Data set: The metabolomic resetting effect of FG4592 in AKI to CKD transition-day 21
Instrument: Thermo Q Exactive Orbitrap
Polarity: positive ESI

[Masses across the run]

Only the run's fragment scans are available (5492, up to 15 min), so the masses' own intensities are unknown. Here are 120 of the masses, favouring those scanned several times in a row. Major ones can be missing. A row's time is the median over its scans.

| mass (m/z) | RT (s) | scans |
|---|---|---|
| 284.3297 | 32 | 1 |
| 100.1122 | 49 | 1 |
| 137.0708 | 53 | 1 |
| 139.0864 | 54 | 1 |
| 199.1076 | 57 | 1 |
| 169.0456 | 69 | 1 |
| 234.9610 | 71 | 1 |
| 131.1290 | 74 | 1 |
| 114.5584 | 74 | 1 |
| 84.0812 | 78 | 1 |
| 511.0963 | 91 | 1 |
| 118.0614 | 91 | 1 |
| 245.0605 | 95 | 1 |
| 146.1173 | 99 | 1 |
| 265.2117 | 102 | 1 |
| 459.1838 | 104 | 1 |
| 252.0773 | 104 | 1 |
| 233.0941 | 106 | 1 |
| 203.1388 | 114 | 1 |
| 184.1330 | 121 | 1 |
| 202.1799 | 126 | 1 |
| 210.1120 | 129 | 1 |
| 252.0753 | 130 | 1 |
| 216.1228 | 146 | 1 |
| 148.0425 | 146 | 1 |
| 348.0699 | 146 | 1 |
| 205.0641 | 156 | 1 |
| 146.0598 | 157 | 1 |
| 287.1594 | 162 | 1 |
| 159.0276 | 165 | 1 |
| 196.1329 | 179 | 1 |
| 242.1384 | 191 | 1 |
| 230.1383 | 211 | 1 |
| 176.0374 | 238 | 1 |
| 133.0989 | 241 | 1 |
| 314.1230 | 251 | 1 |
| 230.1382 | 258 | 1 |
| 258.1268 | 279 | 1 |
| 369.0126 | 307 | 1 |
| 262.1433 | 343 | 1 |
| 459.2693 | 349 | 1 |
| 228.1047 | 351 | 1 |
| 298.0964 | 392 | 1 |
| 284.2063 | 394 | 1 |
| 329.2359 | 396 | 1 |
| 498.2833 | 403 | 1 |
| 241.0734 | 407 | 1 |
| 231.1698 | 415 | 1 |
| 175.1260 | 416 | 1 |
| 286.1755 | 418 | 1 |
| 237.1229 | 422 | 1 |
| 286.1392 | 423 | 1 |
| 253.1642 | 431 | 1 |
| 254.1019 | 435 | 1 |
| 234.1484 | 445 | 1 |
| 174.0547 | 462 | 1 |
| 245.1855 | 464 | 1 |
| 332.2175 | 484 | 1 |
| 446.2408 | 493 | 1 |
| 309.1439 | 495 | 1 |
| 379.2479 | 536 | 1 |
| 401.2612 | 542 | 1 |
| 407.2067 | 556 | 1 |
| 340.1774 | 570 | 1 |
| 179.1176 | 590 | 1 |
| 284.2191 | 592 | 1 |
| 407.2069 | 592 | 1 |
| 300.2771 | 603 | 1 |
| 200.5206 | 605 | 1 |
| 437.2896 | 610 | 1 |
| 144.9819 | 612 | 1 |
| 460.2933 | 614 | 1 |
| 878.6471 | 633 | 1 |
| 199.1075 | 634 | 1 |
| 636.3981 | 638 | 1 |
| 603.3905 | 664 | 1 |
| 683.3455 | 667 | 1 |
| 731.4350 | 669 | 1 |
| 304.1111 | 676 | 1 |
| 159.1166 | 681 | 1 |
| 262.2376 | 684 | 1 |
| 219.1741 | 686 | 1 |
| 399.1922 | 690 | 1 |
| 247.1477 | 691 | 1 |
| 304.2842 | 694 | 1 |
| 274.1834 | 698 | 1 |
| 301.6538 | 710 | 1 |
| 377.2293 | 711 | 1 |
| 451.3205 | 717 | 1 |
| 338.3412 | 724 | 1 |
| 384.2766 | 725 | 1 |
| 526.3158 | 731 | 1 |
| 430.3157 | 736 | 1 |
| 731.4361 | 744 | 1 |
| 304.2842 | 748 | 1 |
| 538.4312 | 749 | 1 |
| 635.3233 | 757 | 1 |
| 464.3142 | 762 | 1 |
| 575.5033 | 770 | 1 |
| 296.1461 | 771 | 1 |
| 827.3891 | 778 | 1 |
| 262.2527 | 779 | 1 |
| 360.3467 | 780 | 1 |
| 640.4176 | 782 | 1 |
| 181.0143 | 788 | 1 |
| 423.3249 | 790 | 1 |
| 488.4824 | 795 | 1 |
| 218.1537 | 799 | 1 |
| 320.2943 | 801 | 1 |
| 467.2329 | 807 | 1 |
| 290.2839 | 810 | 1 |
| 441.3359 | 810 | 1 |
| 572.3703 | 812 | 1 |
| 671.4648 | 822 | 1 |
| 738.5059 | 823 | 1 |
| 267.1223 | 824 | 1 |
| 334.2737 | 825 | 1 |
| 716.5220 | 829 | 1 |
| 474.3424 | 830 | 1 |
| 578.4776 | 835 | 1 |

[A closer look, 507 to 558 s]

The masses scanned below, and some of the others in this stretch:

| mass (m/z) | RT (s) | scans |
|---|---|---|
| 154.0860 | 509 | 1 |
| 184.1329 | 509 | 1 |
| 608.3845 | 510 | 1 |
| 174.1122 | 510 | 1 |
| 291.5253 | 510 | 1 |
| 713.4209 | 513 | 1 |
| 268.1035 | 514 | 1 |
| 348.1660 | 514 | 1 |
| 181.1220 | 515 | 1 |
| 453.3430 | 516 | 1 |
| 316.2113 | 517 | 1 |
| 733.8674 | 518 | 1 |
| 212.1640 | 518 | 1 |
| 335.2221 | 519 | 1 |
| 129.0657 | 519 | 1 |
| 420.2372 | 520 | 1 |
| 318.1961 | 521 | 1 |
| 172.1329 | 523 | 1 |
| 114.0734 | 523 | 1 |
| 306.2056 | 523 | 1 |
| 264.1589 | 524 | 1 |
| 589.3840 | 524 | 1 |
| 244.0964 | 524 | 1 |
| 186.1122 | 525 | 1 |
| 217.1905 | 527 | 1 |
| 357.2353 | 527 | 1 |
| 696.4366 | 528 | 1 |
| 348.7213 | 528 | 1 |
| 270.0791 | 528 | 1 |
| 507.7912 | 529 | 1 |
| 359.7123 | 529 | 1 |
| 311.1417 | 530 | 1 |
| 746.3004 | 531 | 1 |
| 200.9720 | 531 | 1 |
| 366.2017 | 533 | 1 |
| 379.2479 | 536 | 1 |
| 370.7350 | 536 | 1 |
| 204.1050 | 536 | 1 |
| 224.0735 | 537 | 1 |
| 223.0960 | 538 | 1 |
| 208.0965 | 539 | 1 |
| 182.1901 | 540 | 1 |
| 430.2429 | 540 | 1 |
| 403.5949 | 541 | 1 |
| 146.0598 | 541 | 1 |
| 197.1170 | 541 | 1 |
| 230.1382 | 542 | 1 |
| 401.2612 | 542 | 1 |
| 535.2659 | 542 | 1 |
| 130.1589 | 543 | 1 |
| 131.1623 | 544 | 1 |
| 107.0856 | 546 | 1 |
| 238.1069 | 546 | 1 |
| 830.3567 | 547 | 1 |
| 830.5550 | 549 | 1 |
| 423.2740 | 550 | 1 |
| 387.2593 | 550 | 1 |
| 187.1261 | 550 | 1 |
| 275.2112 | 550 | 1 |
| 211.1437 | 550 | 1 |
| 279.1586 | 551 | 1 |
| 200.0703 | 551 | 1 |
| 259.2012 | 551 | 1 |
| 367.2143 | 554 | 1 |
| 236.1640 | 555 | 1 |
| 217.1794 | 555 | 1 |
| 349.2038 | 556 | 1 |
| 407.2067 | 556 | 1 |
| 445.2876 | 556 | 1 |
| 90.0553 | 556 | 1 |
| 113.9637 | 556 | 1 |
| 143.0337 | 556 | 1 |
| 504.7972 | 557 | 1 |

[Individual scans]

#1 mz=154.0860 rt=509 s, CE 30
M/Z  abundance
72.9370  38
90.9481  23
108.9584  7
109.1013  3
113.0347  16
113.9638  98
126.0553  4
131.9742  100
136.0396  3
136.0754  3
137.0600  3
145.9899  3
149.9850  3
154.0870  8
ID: Ion formula probably C8H12NO2+. Another ion of the same compound would help confirm this. Some main peaks are unassigned, so the spectrum may be mixed. The spectrum may be mixed.

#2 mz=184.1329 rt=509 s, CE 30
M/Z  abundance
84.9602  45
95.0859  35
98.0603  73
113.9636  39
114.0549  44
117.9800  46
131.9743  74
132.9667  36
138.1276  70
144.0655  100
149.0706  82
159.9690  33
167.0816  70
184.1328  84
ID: Ion formula probably C10H18NO2+. Some main peaks are unassigned, so the spectrum may be mixed. The spectrum may be mixed.

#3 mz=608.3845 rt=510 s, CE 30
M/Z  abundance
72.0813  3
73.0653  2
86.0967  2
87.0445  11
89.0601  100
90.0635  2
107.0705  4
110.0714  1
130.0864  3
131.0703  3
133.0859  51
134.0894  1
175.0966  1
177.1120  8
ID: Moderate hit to HO-PEG13-OH, C(O)COCCOCCOCCOCCOCCOCCOCCOCCOCCOCCOCCOCCO; C26H54O14 as [M+NH4]+. The formula is firmer than the structure.
Fragment ions:
- 177.1120 C8H17O4+
- 133.0859 C6H13O3+
- 89.0601 C4H9O2+
- 87.0445 C4H7O2+
- 73.0653 C4H9O+

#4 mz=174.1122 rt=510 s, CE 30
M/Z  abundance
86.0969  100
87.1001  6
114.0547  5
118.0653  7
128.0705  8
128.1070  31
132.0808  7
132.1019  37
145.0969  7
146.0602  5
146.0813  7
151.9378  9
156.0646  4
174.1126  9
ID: C8H16NO3+; most likely C8H15NO3 as [M+H]+. No structure assigned. (p = 0.95). Likely class: Carboxylic acids and derivatives.
Fragment ions:
- 174.1126 C8H16NO3+ precursor
- 146.0813 C6H12NO3+ loss of C2H4
- 132.1019 C6H14NO2+ loss of C2H2O
- 128.1070 C7H14NO+ loss of CH2O2
- 128.0705 C6H10NO2+ loss of C2H6O
- 114.0547 C5H8NO2+ loss of C3H8O
- 86.0969 C5H12N+ loss of C3H4O3
Chance of each structure for C8H15NO3 [M+H]+:
- N-acetyl-l-leucine, CC(=O)NC(CC(C)C)C(=O)O (36%)
- N-Acetyl-allo-isoleucine, CCC(C)C(NC(C)=O)C(=O)O (6%)
- N-acetyl-d-norleucine, CCCCC(NC(C)=O)C(=O)O (6%)
- other (52%)

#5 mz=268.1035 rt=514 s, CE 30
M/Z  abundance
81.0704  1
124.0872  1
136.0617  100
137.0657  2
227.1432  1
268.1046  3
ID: Ion formula probably C10H14N5O4+. (p = 0.90).
Fragment ions:
- 268.1046 C10H14N5O4+ precursor
- 136.0617 C5H6N5+
Chance of each structure for C10H13N5O4 [M+H]+:
- Adenosine, Nc1ncnc2c1ncn2C1OC(CO)C(O)C1O (5%)
- 2-(hydroxymethyl)-5-(2-imino-1H-purin-9-yl)oxolane-3,4-diol, N=c1nc2c(c[nH]1)ncn2C1OC(CO)C(O)C1O (5%)
- other (90%)

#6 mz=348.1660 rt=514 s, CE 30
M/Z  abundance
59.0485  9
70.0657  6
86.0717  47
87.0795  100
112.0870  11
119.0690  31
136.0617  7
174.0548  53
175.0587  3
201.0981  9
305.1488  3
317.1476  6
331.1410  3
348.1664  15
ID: Candidate ion formulas, none certain: C16H22N5O4+ 0.87. If right, neutral C16H21N5O4, [M+H]+. If C16H22N5O4+: fragments: 201.0981 C7H13N4O3+, 174.0548 C10H8NO2+, 112.0870 C5H10N3+, 86.0717 C3H8N3+, 70.0657 C4H8N+, 59.0485 C3H7O+.

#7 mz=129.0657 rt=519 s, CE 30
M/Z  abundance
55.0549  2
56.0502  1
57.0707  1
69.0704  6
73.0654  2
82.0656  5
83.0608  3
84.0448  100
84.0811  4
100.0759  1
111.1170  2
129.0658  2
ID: Likely Glutamine, NC(=O)CCC(N)C(=O)O (C5H10N2O3, [M+H-H2O]+). (p = 0.86) Likely class: Carboxylic acids and derivatives. The spectrum may be mixed.
Fragment ions:
- 129.0658 C5H9N2O2+ precursor
- 84.0448 C4H6NO+ loss of CH3NO
Chance of each structure for C5H10N2O3 [M+H-H2O]+:
- Glutamine, NC(=O)CCC(N)C(=O)O (86%)
- other (14%)

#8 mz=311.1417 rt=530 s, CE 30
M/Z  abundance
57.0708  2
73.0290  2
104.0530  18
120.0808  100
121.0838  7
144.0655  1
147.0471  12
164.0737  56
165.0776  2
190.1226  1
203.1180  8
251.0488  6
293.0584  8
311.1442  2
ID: Likely COC(=O)C(CCSC)NC(=O)C(N)Cc1ccccc1 or a close isomer (C15H22N2O3S, [M+H]+). (p = 0.73). Likely class: Carboxylic acids and derivatives.
Fragment ions:
- 311.1442 C15H23N2O3S+ precursor
- 203.1180 C12H15N2O+
- 164.0737 C6H14NO2S+
- 147.0471 C6H11O2S+
- 120.0808 C8H10N+
- 104.0530 C4H10NS+

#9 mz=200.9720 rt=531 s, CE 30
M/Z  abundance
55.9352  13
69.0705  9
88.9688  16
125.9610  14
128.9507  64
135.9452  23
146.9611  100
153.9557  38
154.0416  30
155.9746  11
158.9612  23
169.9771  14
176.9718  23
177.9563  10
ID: Reads as inorganic or metal-containing ion. (p = 0.80) The spectrum may be mixed.

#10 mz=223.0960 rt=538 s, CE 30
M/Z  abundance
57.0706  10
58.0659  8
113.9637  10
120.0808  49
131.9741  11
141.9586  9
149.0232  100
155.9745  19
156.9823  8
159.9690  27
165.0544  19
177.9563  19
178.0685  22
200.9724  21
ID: By mass alone: 120.0808 C8H10N+, 58.0659 C3H8N+.

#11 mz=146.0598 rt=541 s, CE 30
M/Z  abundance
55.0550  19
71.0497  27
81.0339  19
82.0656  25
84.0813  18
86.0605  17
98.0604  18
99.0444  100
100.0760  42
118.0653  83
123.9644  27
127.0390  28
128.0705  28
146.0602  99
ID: Ion formula C9H8NO+; adduct and structure open. The spectrum may be mixed.

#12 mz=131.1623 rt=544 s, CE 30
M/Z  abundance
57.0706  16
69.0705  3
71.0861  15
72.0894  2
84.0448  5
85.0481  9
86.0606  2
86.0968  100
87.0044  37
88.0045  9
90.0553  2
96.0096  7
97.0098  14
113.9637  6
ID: Ion formula probably C8H20N+. What was isolated is the M+1 isotope of that ion. (p = 0.90) The spectrum may be mixed.

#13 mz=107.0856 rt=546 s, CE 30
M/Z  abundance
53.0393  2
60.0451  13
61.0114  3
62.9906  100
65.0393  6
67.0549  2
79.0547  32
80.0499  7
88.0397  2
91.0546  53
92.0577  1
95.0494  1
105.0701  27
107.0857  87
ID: Ion formula C8H11+; adduct and structure open. Possibly formed in the source.

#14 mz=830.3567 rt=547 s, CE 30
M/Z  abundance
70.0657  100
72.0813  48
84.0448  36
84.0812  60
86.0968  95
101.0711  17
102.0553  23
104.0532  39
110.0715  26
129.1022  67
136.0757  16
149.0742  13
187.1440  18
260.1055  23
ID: By mass alone: 136.0757 C8H10NO+, 129.1022 C6H13N2O+, 110.0715 C5H8N3+, 102.0553 C4H8NO2+, 101.0711 C4H9N2O+, 86.0968 C5H12N+, 84.0812 C5H10N+, 84.0448 C4H6NO+, 72.0813 C4H10N+, 70.0657 C4H8N+. The spectrum may be mixed.

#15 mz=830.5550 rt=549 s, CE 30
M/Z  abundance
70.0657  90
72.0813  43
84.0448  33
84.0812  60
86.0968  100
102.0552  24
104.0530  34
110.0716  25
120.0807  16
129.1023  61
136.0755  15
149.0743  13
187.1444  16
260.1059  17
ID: By mass alone: 129.1023 C6H13N2O+, 120.0807 C8H10N+, 110.0716 C5H8N3+, 102.0552 C4H8NO2+, 86.0968 C5H12N+, 84.0812 C5H10N+, 84.0448 C4H6NO+, 72.0813 C4H10N+, 70.0657 C4H8N+. The spectrum may be mixed.

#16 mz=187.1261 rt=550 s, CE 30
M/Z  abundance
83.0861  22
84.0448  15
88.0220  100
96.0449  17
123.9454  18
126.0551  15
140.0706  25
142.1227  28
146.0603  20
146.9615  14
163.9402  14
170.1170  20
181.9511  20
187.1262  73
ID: Ion formula probably C9H19N2S+. This spectrum alone may not be enough to confirm it.

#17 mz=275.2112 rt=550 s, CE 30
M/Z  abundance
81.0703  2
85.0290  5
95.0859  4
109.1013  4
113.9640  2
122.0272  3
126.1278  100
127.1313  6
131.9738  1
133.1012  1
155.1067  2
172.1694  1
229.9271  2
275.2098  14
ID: Likely Ropivacaine, CCCN1CCCCC1C(=O)Nc1c(C)cccc1C (C17H26N2O, [M+H]+). (p = 0.76). Likely class: Carboxylic acids and derivatives.
Fragment ions:
- 275.2098 C17H27N2O+ precursor
- 126.1278 C8H16N+
- 95.0859 C7H11+
Chance of each structure for C17H26N2O [M+H]+:
- Ropivacaine, CCCN1CCCCC1C(=O)Nc1c(C)cccc1C (76%)
- other (24%)

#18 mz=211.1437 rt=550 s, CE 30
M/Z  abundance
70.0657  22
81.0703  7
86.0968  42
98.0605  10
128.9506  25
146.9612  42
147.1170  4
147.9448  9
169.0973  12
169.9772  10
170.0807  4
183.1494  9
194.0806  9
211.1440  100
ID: Ion formula probably C11H19N2O2+. (p = 0.83). Likely class: Carboxylic acids and derivatives.
Fragment ions:
- 211.1440 C11H19N2O2+ precursor
- 183.1494 C10H19N2O+ loss of CO
- 169.0973 C8H13N2O2+ loss of C3H6
- 98.0605 C5H8NO+
- 86.0968 C5H12N+
- 81.0703 C6H9+
- 70.0657 C4H8N+

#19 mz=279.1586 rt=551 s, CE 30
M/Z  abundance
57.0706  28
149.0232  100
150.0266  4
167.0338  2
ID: Tentatively Dibutyl phthalate, CCCCOC(=O)c1ccccc1C(=O)OCCCC or a related isomer (C16H22O4, [M+H]+). (p = 0.55). Likely class: Benzene and substituted derivatives.
Fragment ions:
- 149.0232 C8H5O3+
- 57.0706 C4H9+

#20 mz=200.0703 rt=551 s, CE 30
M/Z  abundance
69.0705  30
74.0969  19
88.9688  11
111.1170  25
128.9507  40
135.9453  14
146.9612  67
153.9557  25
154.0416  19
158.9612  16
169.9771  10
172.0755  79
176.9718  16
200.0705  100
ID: Ion formula probably C12H10NO2+. This spectrum alone may not be enough to confirm it. Some main peaks are unassigned, so the spectrum may be mixed. The spectrum may be mixed.

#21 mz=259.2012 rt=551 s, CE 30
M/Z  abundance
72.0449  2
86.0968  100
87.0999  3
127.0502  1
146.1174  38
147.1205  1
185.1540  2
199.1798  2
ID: Tentatively Leu-leu-ome, COC(=O)C(CC(C)C)NC(=O)C(N)CC(C)C or a related isomer (C13H26N2O3, [M+H]+). (p = 0.52). Likely class: Carboxylic acids and derivatives.
Fragment ions:
- 146.1174 C7H16NO2+
- 86.0968 C5H12N+

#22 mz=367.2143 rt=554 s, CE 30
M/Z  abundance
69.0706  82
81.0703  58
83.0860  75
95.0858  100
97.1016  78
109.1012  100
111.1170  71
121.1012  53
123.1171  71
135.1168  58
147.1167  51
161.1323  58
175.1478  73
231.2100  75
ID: Candidate ion formulas, none certain: C17H35O6S+ 0.25. By mass alone: 147.1167 C11H15+, 135.1168 C10H15+, 123.1171 C9H15+, 121.1012 C9H13+, 111.1170 C8H15+, 109.1012 C8H13+, 97.1016 C7H13+, 95.0858 C7H11+, 83.0860 C6H11+, 81.0703 C6H9+, 69.0706 C5H9+.

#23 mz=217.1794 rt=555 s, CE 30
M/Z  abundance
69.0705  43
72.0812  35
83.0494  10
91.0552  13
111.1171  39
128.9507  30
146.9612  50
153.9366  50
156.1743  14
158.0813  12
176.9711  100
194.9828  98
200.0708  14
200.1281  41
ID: C12H25O3+; most likely C12H24O3 as [M+H]+. No structure assigned. Some main peaks are unassigned, so the spectrum may be mixed.

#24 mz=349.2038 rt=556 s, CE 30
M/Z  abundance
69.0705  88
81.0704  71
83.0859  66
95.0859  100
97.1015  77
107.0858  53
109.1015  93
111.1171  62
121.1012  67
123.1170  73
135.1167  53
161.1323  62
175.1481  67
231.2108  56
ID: Candidate ion formulas, none certain: C17H33O5S+ 0.39; C19H30N2O2P+ 0.13. By mass alone: 161.1323 C12H17+, 135.1167 C10H15+, 123.1170 C9H15+, 121.1012 C9H13+, 111.1171 C8H15+, 109.1015 C8H13+, 107.0858 C8H11+, 97.1015 C7H13+, 95.0859 C7H11+, 83.0859 C6H11+, 81.0704 C6H9+, 69.0705 C5H9+.

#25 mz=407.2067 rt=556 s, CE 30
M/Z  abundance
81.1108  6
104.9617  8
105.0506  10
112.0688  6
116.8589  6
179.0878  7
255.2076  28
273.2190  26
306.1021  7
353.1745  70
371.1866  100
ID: Ion formula probably C22H31O7+. (p = 0.51).
Fragment ions:
- 371.1866 C22H27O5+ loss of 2 H2O
- 353.1745 C22H25O4+ loss of 3 H2O

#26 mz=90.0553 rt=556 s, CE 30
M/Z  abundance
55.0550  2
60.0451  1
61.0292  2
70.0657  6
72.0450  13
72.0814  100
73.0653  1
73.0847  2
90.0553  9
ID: Ion formula C3H8NO2+; adduct and structure open. Some main peaks are unassigned, so the spectrum may be mixed. The spectrum may be mixed.

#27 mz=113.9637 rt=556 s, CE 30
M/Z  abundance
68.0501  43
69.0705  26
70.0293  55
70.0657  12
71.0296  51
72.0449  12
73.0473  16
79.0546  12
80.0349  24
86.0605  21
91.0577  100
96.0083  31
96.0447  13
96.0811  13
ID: No annotation. The spectrum may be mixed.

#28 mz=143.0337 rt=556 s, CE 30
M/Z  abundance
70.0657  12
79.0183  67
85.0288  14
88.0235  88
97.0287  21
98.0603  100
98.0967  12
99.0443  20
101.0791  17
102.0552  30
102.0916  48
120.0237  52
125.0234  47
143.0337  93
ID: Losses from the precursor: H2O to 125.0234, CH2O2 + H2O to 79.0183. By mass alone: 125.0234 C6H5O3+, 99.0443 C5H7O2+, 97.0287 C5H5O2+, 85.0288 C4H5O2+, 79.0183 C5H3O+. The spectrum may be mixed.

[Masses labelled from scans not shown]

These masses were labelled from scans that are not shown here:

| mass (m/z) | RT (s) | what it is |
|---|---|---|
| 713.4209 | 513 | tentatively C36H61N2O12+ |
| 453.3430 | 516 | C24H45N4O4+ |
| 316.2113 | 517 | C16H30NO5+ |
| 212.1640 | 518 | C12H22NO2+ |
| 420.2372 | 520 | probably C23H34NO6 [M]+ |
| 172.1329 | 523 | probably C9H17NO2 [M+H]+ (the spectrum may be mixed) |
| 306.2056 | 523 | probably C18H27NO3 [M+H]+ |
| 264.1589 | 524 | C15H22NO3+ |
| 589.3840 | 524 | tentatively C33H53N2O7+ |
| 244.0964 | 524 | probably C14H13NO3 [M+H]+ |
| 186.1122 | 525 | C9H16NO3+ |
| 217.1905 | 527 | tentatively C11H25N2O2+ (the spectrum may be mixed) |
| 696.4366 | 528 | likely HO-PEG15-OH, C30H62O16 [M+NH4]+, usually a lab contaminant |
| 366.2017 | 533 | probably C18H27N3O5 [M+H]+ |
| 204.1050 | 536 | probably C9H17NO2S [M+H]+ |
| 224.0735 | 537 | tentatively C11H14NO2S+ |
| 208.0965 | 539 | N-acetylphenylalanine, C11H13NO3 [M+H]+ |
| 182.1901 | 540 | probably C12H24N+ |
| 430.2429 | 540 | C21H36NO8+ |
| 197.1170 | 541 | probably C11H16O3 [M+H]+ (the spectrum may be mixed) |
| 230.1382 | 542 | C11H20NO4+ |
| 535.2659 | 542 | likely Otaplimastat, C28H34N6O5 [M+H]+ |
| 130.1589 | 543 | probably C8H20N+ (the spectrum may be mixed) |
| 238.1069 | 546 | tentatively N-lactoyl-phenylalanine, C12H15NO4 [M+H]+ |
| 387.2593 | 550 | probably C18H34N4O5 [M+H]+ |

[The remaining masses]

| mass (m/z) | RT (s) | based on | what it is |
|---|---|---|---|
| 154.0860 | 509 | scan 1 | tentatively C8H12NO2+ (the spectrum may be mixed) |
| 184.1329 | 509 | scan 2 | tentatively C10H18NO2+ (the spectrum may be mixed) |
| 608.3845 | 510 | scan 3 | tentatively HO-PEG13-OH or an isomer, C26H54O14 [M+NH4]+, usually a lab contaminant |
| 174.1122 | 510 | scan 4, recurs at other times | probably C8H15NO3 [M+H]+ (perhaps background, or a peak's tail) |
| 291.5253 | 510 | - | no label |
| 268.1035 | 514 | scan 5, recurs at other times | tentatively C10H14N5O4+ (perhaps background, or a peak's tail) |
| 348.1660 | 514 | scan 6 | no label |
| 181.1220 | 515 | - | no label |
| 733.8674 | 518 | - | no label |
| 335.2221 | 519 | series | probably an ethoxylated polymer, one of a series with steps of C2H4O |
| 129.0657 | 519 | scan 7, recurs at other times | likely Glutamine, C5H10N2O3 [M+H-H2O]+ (the spectrum may be mixed) (perhaps background, or a peak's tail) |
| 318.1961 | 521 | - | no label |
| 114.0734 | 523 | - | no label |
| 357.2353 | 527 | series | probably an ethoxylated polymer, one of a series with steps of C2H4O |
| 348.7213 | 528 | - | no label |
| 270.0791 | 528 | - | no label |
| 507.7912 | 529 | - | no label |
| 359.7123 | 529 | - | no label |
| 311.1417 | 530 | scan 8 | likely COC(=O)C(CCSC)NC(=O)C(N)Cc1ccccc1 or an isomer, C15H22N2O3S [M+H]+ |
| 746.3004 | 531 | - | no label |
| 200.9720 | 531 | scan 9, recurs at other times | probably an inorganic or metal-containing ion (perhaps background, or a peak's tail) |
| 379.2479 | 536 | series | probably an ethoxylated polymer, one of a series with steps of C2H4O |
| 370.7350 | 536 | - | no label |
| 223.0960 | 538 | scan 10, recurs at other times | no label (perhaps background, or a peak's tail) |
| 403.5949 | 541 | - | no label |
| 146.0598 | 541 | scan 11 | probably C9H8NO+ (the spectrum may be mixed) |
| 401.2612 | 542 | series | probably an ethoxylated polymer, one of a series with steps of C2H4O |
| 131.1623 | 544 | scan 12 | perhaps an isotope peak of C8H20N+ |
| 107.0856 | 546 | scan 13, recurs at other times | probably C8H11+ (perhaps background, or a peak's tail) |
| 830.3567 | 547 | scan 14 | no label |
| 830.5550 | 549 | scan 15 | no label |
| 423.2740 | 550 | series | probably an ethoxylated polymer, one of a series with steps of C2H4O |
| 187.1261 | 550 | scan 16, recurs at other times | tentatively C9H19N2S+ (perhaps background, or a peak's tail) |
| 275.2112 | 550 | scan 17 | likely Ropivacaine, C17H26N2O [M+H]+ |
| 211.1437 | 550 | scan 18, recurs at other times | tentatively C11H19N2O2+ (perhaps background, or a peak's tail) |
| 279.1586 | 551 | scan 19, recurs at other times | tentatively Dibutyl phthalate or an isomer, C16H22O4 [M+H]+, usually a lab contaminant (perhaps background, or a peak's tail) |
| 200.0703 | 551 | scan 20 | tentatively C12H10NO2+ (the spectrum may be mixed) |
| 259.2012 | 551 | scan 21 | tentatively Leu-leu-ome or an isomer, C13H26N2O3 [M+H]+ |
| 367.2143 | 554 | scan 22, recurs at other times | no label (perhaps background, or a peak's tail) |
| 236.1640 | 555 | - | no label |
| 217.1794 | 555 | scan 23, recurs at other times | probably C12H24O3 [M+H]+ (the spectrum may be mixed) (perhaps background, or a peak's tail) |
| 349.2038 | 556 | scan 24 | no label |
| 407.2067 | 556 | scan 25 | tentatively C22H31O7+ |
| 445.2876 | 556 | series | probably an ethoxylated polymer, one of a series with steps of C2H4O |
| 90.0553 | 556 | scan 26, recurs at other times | probably C3H8NO2+ (the spectrum may be mixed) (perhaps background, or a peak's tail) |
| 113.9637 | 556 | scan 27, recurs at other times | no label (perhaps background, or a peak's tail) |
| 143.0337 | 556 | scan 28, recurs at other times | no label (perhaps background, or a peak's tail) |
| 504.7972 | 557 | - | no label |